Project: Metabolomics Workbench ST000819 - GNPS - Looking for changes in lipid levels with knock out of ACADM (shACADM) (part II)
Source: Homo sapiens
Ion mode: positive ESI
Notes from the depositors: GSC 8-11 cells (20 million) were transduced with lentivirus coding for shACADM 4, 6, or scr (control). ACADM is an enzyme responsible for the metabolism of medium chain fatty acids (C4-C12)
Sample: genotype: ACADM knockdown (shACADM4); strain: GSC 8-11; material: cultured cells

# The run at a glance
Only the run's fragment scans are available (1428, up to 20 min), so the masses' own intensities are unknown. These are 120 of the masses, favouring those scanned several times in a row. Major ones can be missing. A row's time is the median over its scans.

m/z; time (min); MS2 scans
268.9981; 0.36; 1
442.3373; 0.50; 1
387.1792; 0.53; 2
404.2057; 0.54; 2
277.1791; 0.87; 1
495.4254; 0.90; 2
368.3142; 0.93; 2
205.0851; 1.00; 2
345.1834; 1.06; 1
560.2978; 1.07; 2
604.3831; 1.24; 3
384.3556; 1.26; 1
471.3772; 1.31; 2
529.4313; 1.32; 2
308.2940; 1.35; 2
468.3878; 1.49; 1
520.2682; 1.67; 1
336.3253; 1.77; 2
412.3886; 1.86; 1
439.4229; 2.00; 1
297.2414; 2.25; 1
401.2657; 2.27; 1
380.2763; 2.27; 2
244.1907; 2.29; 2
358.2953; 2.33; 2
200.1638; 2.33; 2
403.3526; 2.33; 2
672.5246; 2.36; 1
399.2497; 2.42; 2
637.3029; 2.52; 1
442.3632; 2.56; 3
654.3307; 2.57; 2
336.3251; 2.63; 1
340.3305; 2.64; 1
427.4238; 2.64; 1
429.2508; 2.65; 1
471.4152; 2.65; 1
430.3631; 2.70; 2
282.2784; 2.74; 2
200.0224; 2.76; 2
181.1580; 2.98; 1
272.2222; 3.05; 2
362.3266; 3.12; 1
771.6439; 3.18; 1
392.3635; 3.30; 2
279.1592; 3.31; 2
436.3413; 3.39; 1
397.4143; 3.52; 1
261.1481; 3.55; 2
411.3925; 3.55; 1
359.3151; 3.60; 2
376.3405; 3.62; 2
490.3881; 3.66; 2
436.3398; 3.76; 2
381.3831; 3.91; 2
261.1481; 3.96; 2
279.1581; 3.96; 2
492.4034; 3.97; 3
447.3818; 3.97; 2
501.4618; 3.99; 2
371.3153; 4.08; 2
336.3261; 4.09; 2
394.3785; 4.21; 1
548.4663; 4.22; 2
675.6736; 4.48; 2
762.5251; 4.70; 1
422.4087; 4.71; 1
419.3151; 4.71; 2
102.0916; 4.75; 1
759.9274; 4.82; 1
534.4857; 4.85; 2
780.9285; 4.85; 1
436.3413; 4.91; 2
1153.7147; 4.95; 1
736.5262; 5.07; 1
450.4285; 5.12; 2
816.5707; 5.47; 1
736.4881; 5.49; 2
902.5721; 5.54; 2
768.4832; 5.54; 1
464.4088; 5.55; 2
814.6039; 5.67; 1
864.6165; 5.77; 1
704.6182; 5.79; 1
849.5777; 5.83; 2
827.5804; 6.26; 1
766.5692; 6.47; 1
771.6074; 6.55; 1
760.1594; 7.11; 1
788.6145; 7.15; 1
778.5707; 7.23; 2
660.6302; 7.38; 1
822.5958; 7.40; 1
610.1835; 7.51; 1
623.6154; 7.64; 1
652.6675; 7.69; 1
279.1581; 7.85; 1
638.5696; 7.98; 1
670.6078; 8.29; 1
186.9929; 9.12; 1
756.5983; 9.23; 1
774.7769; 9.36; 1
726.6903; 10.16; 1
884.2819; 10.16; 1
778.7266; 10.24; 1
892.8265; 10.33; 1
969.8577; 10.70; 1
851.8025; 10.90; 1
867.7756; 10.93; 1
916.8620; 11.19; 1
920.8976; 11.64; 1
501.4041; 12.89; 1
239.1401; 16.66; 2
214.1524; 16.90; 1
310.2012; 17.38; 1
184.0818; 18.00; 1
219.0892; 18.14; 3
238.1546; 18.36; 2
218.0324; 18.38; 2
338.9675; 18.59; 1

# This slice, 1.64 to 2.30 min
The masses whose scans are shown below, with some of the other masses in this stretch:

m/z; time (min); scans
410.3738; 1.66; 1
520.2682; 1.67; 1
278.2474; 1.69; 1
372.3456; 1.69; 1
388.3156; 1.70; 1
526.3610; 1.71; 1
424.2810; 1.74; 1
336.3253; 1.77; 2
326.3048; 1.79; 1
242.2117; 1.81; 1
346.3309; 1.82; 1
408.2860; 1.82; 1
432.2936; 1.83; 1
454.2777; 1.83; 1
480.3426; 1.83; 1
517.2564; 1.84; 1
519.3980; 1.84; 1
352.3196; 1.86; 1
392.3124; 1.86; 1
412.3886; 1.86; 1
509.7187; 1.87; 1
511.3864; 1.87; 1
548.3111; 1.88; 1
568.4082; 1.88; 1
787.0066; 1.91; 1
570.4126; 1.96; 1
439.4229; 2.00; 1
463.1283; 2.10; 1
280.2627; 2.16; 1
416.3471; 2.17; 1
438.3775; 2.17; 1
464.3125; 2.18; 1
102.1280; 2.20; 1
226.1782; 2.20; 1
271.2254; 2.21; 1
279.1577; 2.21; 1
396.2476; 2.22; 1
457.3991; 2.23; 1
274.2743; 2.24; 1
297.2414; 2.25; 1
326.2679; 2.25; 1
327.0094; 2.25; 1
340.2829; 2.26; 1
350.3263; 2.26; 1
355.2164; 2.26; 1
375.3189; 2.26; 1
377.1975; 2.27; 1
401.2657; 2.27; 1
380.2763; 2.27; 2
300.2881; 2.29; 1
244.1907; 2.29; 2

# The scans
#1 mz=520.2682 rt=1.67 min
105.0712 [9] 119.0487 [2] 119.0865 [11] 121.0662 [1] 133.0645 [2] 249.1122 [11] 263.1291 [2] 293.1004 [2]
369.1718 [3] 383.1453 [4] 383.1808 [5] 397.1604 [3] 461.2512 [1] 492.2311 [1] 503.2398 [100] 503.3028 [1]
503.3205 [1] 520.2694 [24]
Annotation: Best ion formula, uncertain: C31H38NO6+. Confidence 0.58.
Peak assignments:
  m/z 520.2694 C31H38NO6+ precursor
  m/z 503.2398 C31H35O6+
  m/z 249.1122 C14H17O4+

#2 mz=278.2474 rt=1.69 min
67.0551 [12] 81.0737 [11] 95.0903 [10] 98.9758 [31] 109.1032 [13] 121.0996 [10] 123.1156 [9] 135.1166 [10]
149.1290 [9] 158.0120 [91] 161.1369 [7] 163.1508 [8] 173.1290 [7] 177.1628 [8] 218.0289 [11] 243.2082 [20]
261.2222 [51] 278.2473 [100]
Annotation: Mass differences fit NH3 to 261.2222. Fragments with one fitting formula: 135.1166 C10H15+, 67.0551 C5H7+.

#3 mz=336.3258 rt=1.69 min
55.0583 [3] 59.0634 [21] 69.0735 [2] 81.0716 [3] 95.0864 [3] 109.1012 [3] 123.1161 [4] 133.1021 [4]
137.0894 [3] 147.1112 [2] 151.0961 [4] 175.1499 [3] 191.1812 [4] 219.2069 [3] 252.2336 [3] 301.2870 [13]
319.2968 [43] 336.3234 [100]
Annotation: The ion is C22H42NO+. This scan alone may not settle the call.

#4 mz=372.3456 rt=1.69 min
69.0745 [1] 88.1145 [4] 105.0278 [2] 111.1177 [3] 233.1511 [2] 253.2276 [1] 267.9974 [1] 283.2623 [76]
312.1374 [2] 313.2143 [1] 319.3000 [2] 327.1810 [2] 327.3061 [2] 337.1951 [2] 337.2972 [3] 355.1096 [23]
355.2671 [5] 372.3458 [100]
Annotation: [M]+ of C22H46NO3; a weak lead is 2-hexadecanoyloxyethyl-(2-hydroxyethyl)-dimethylazanium, CCCCCCCCCCCCCCCC(=O)OCC[N+](C)(C)CCO or something close to it. This scan alone may not settle the call. Confidence 0.67.
Peak assignments:
  m/z 372.3458 C22H46NO3+ precursor
  m/z 283.2623 C18H35O2+
  m/z 111.1177 C8H15+

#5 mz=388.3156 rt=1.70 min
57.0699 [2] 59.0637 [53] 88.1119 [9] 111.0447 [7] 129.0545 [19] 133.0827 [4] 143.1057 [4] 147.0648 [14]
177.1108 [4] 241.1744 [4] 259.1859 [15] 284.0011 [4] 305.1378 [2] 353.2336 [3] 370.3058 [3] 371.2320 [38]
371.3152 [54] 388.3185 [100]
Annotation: Fragments with one fitting formula: 111.0447 C6H7O2+, 88.1119 C5H14N+.

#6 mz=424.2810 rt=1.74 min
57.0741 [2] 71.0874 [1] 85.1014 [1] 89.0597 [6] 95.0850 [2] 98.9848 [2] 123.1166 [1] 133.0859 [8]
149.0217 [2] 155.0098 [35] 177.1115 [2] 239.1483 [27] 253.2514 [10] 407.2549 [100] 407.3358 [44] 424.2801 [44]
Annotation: Mass differences fit NH3 to 407.2549. Fragments with one fitting formula: 89.0597 C4H9O2+.

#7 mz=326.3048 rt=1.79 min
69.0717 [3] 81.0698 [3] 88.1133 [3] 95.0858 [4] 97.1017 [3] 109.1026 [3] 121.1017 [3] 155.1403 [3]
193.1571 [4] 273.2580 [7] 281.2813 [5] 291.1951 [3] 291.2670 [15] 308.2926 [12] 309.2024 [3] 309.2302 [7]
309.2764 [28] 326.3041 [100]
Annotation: The ion is C20H40NO2+. Confidence 1.00.
Peak assignments:
  m/z 326.3041 C20H40NO2+ precursor
  m/z 309.2764 C20H37O2+
  m/z 308.2926 C20H38NO+
  m/z 291.2670 C20H35O+
  m/z 273.2580 C20H33+
  m/z 121.1017 C9H13+
  m/z 97.1017 C7H13+
  m/z 95.0858 C7H11+
  m/z 81.0698 C6H9+

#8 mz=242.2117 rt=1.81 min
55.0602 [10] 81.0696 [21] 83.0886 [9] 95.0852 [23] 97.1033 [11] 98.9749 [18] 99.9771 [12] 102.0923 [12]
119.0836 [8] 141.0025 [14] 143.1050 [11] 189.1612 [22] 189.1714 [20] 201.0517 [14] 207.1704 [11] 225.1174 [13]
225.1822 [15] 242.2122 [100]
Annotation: Best ion formula, uncertain: C14H28NO2+.

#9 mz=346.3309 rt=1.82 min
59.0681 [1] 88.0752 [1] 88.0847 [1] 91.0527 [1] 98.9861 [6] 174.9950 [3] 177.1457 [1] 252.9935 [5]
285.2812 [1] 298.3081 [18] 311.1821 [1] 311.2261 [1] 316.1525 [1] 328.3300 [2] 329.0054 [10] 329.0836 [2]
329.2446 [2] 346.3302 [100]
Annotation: Best ion formula, uncertain: C20H44NO3+.

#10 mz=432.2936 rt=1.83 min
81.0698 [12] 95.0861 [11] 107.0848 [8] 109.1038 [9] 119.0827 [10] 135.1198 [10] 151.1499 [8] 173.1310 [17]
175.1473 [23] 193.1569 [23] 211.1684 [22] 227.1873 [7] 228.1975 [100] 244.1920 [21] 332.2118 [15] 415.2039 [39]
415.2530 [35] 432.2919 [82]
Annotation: Fragments with one fitting formula: 107.0848 C8H11+, 95.0861 C7H11+, 81.0698 C6H9+.

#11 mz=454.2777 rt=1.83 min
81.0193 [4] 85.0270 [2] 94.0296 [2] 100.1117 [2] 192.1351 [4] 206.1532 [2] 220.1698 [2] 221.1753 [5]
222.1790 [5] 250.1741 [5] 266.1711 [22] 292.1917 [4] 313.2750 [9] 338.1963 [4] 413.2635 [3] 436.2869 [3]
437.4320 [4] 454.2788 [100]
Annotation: Best ion formula, uncertain: C24H40NO7+. Confidence 0.56.
Ranked candidates for C24H39NO7 [M+H]+:
  Delcosine, CCN1CC2(COC)CCC(O)C34C5CC6C(OC)CC(O)(C5C6O)C(O)(C(OC)C23)C14 37%
  something else 63%
Peak assignments:
  m/z 454.2788 C24H40NO7+ precursor
  m/z 338.1963 C18H28NO5+
  m/z 313.2750 C19H37O3+
  m/z 292.1917 C17H26NO3+
  m/z 221.1753 C11H25O4+
  m/z 220.1698 C14H22NO+
  m/z 206.1532 C13H20NO+
  m/z 100.1117 C6H14N+
  m/z 94.0296 C5H4NO+

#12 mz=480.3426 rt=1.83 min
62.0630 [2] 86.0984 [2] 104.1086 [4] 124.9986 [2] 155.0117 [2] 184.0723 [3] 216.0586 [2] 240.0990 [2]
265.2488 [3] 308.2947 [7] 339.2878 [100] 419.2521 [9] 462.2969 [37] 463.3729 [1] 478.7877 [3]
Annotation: Best ion formula, uncertain: C24H51NO6P+. Confidence 0.57.
Peak assignments:
  m/z 339.2878 C21H39O3+
  m/z 308.2947 C20H38NO+

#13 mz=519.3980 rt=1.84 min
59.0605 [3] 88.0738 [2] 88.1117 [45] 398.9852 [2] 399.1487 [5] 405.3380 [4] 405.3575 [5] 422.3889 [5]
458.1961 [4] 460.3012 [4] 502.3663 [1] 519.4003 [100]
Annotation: Fragments with one fitting formula: 88.1117 C5H14N+, 59.0605 C2H7N2+. Candidate ion formulas, none certain: C27H55N2O7+ 0.12.

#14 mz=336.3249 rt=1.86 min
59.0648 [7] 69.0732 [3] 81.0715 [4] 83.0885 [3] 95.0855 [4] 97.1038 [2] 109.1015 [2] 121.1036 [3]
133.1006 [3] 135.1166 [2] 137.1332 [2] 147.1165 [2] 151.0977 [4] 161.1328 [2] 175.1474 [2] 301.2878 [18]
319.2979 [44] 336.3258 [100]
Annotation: The ion is C22H42NO+. Confidence 0.99.
Peak assignments:
  m/z 336.3258 C22H42NO+ precursor
  m/z 319.2979 C22H39O+
  m/z 301.2878 C22H37+
  m/z 175.1474 C13H19+
  m/z 161.1328 C12H17+
  m/z 147.1165 C11H15+
  m/z 137.1332 C10H17+
  m/z 135.1166 C10H15+
  m/z 133.1006 C10H13+
  m/z 109.1015 C8H13+
  m/z 95.0855 C7H11+

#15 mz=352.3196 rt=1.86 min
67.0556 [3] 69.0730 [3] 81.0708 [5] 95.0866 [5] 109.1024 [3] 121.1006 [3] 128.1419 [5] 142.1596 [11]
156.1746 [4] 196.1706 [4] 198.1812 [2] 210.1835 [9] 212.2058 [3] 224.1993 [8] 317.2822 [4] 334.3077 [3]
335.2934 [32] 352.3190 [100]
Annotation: The ion is C22H42NO2+. Confidence 0.95.
Peak assignments:
  m/z 352.3190 C22H42NO2+ precursor
  m/z 335.2934 C22H39O2+
  m/z 334.3077 C22H40NO+
  m/z 317.2822 C22H37O+
  m/z 224.1993 C14H26NO+
  m/z 196.1706 C12H22NO+
  m/z 156.1746 C10H22N+
  m/z 142.1596 C9H20N+
  m/z 121.1006 C9H13+
  m/z 81.0708 C6H9+

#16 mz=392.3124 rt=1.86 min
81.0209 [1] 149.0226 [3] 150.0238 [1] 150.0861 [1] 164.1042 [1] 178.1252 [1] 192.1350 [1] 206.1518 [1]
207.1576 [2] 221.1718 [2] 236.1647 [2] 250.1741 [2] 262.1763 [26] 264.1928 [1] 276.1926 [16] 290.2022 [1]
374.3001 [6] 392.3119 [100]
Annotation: Best ion formula, uncertain: C22H43NNaO3+. Another ion of the same compound would help confirm this. Confidence 0.85.
Peak assignments:
  m/z 392.3119 C22H43NNaO3+ precursor
  m/z 374.3001 C22H41NNaO2+
  m/z 276.1926 C15H27NNaO2+
  m/z 264.1928 C14H27NNaO2+
  m/z 262.1763 C14H25NNaO2+
  m/z 206.1518 C11H21NNaO+

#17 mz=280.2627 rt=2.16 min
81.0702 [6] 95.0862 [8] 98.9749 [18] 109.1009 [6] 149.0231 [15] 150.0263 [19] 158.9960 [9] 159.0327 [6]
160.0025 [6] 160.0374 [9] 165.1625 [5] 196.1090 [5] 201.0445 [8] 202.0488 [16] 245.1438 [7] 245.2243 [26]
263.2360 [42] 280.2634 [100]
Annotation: The ion is C18H34NO+.

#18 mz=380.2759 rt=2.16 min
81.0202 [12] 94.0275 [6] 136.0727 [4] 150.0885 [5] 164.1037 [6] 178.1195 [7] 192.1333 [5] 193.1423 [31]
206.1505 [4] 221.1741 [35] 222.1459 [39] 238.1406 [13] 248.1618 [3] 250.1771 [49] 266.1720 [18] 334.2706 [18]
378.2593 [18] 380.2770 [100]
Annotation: Mass differences fit CH2O2 to 334.2706. Candidate ion formulas, none certain: C17H38N3O6+ 0.09.

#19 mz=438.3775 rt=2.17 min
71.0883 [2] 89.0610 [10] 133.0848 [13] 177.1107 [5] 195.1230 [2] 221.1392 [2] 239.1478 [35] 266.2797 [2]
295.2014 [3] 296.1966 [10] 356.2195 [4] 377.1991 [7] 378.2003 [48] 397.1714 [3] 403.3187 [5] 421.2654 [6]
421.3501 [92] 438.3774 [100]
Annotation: Likely formula C23H48O6 ([M+NH4]+, ion C23H52NO6+). Confidence 0.97. Class: Organooxygen compounds.
Ranked candidates for C23H48O6 [M+NH4]+:
  2-[2-[2-[2-(2-tridecoxyethoxy)ethoxy]ethoxy]ethoxy]ethanol, CCCCCCCCCCCCCOCCOCCOCCOCCOCCO 40%
  something else 60%
Peak assignments:
  m/z 438.3774 C23H52NO6+ precursor
  m/z 421.3501 C23H49O6+
  m/z 239.1478 C10H23O6+

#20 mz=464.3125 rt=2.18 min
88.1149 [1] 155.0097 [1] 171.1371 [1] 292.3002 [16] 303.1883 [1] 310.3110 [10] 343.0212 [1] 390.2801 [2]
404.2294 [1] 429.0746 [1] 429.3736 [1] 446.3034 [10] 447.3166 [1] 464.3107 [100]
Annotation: Lipid LPE O-18:2 (C23H46NO6P, [M+H]+); chains and positions are not fixed. Confidence 0.94.
Peak assignments:
  m/z 464.3107 C23H47NO6P+ precursor
  m/z 446.3034 C23H45NO5P+
  m/z 310.3110 C20H40NO+
  m/z 292.3002 C20H38N+
  m/z 171.1371 C10H19O2+
  m/z 155.0097 C3H8O5P+

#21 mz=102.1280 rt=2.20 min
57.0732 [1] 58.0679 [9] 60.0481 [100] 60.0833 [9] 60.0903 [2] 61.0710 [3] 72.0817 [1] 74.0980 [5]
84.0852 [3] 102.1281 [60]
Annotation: Best ion formula, uncertain: C6H16N+.

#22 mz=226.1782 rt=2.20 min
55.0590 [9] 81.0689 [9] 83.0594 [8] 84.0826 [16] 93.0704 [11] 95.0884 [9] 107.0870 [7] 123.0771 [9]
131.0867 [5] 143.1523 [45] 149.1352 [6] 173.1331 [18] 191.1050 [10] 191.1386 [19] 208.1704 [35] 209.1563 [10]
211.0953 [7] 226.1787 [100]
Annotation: Best ion formula, uncertain: C13H24NO2+. This spectrum alone may not be enough to confirm it.

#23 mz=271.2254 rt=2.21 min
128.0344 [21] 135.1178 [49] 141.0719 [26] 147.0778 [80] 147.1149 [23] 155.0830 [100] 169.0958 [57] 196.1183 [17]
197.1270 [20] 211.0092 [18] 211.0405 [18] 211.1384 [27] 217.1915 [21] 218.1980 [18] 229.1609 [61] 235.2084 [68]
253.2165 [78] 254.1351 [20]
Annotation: Best ion formula, uncertain: C16H31O3+.

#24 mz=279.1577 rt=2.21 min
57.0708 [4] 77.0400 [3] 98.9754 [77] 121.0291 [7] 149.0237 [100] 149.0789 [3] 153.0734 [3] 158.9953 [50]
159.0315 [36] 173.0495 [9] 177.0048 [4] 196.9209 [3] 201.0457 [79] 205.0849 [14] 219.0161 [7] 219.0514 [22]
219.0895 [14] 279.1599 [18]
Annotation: Reads as calcium adduct ion (CaC10H27N2O4+). Confidence 0.73.

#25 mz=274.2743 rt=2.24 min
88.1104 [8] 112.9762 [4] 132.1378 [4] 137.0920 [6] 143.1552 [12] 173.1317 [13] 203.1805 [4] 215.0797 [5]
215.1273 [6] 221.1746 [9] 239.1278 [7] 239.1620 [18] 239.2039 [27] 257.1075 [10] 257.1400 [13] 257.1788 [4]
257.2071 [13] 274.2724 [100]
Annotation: Best ion formula, uncertain: C16H36NO2+. This scan alone may not settle the call.

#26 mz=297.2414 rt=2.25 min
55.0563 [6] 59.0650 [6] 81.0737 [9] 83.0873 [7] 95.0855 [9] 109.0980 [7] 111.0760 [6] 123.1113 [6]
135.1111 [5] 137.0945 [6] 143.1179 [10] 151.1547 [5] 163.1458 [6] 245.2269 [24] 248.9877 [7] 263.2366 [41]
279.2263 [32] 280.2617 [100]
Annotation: Likely formula C18H32O3 ([M+H]+, ion C18H33O3+).

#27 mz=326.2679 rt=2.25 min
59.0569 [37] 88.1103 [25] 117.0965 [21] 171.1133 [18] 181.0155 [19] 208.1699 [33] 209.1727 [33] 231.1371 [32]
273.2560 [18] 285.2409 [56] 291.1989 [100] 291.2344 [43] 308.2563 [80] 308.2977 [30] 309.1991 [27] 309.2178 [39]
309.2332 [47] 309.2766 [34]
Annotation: Best ion formula, uncertain: C19H36NO3+.

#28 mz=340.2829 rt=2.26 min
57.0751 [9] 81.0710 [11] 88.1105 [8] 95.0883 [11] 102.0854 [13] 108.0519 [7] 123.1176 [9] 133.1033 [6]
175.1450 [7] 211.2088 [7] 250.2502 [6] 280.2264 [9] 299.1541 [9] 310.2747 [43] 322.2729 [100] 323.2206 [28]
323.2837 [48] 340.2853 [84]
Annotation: The ion is C20H38NO3+. Confidence 0.97.
Peak assignments:
  m/z 340.2853 C20H38NO3+ precursor
  m/z 322.2729 C20H36NO2+
  m/z 310.2747 C19H36NO2+
  m/z 280.2264 C17H30NO2+
  m/z 123.1176 C9H15+

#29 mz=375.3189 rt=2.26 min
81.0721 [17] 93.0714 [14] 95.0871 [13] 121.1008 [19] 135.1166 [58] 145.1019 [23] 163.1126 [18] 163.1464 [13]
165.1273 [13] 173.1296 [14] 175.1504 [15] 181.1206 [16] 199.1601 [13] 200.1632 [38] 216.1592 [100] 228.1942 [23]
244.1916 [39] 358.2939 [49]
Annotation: Mass differences fit NH3 to 358.2939. Candidate ion formulas, none certain: C20H43N2O4+ 0.83. Under C20H43N2O4+: fragment formulas: 358.2939 C20H40NO4+, 244.1916 C13H26NO3+, 228.1942 C13H26NO2+, 216.1592 C11H22NO3+, 200.1632 C11H22NO2+, 165.1273 C11H17O+, 163.1126 C11H15O+, 145.1019 C11H13+, 135.1166 C10H15+, 121.1008 C9H13+.

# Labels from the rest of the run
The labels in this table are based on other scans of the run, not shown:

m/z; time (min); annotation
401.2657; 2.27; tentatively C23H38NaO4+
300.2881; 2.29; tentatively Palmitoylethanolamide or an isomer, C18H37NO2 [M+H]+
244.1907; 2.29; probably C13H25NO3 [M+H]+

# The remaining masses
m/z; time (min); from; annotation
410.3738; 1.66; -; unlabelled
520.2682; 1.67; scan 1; tentatively C31H38NO6+
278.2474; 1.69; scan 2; unlabelled
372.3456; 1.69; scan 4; tentatively 2-hexadecanoyloxyethyl-(2-hydroxyethyl)-dimethylazanium or an isomer, C22H46NO3 [M]+
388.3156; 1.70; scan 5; unlabelled
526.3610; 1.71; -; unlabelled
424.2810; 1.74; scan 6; unlabelled
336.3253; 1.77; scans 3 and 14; probably C22H42NO+
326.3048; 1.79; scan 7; C20H40NO2+
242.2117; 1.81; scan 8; tentatively C14H28NO2+
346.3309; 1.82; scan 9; tentatively C20H44NO3+
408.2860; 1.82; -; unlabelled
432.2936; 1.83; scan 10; unlabelled
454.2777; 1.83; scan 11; tentatively C24H40NO7+
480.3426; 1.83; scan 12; tentatively C24H51NO6P+
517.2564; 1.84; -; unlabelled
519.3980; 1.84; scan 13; unlabelled
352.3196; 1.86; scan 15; C22H42NO2+
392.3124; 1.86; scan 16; tentatively C22H43NNaO3+
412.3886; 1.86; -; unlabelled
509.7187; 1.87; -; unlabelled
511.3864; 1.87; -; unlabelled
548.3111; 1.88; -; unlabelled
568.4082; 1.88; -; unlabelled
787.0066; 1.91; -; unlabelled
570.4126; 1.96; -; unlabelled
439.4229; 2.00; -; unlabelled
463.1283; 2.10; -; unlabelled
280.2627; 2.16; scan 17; probably C18H34NO+
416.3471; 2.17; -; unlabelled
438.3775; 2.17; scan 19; probably C23H48O6 [M+NH4]+
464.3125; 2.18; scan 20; LPE O-18:2, C23H46NO6P [M+H]+
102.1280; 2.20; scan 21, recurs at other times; tentatively C6H16N+ (perhaps background, or a peak's tail)
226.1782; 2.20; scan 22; tentatively C13H24NO2+
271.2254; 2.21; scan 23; tentatively C16H31O3+
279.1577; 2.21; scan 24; probably a calcium adduct ion
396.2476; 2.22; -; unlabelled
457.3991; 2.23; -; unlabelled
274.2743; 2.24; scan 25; tentatively C16H36NO2+
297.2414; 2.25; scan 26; probably C18H32O3 [M+H]+
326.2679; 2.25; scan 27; tentatively C19H36NO3+, in a PEG-type series, so probably a contaminant
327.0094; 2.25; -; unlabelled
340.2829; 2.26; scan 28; C20H38NO3+
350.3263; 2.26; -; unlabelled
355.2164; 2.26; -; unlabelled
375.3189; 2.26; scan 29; unlabelled
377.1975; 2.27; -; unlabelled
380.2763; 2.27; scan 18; unlabelled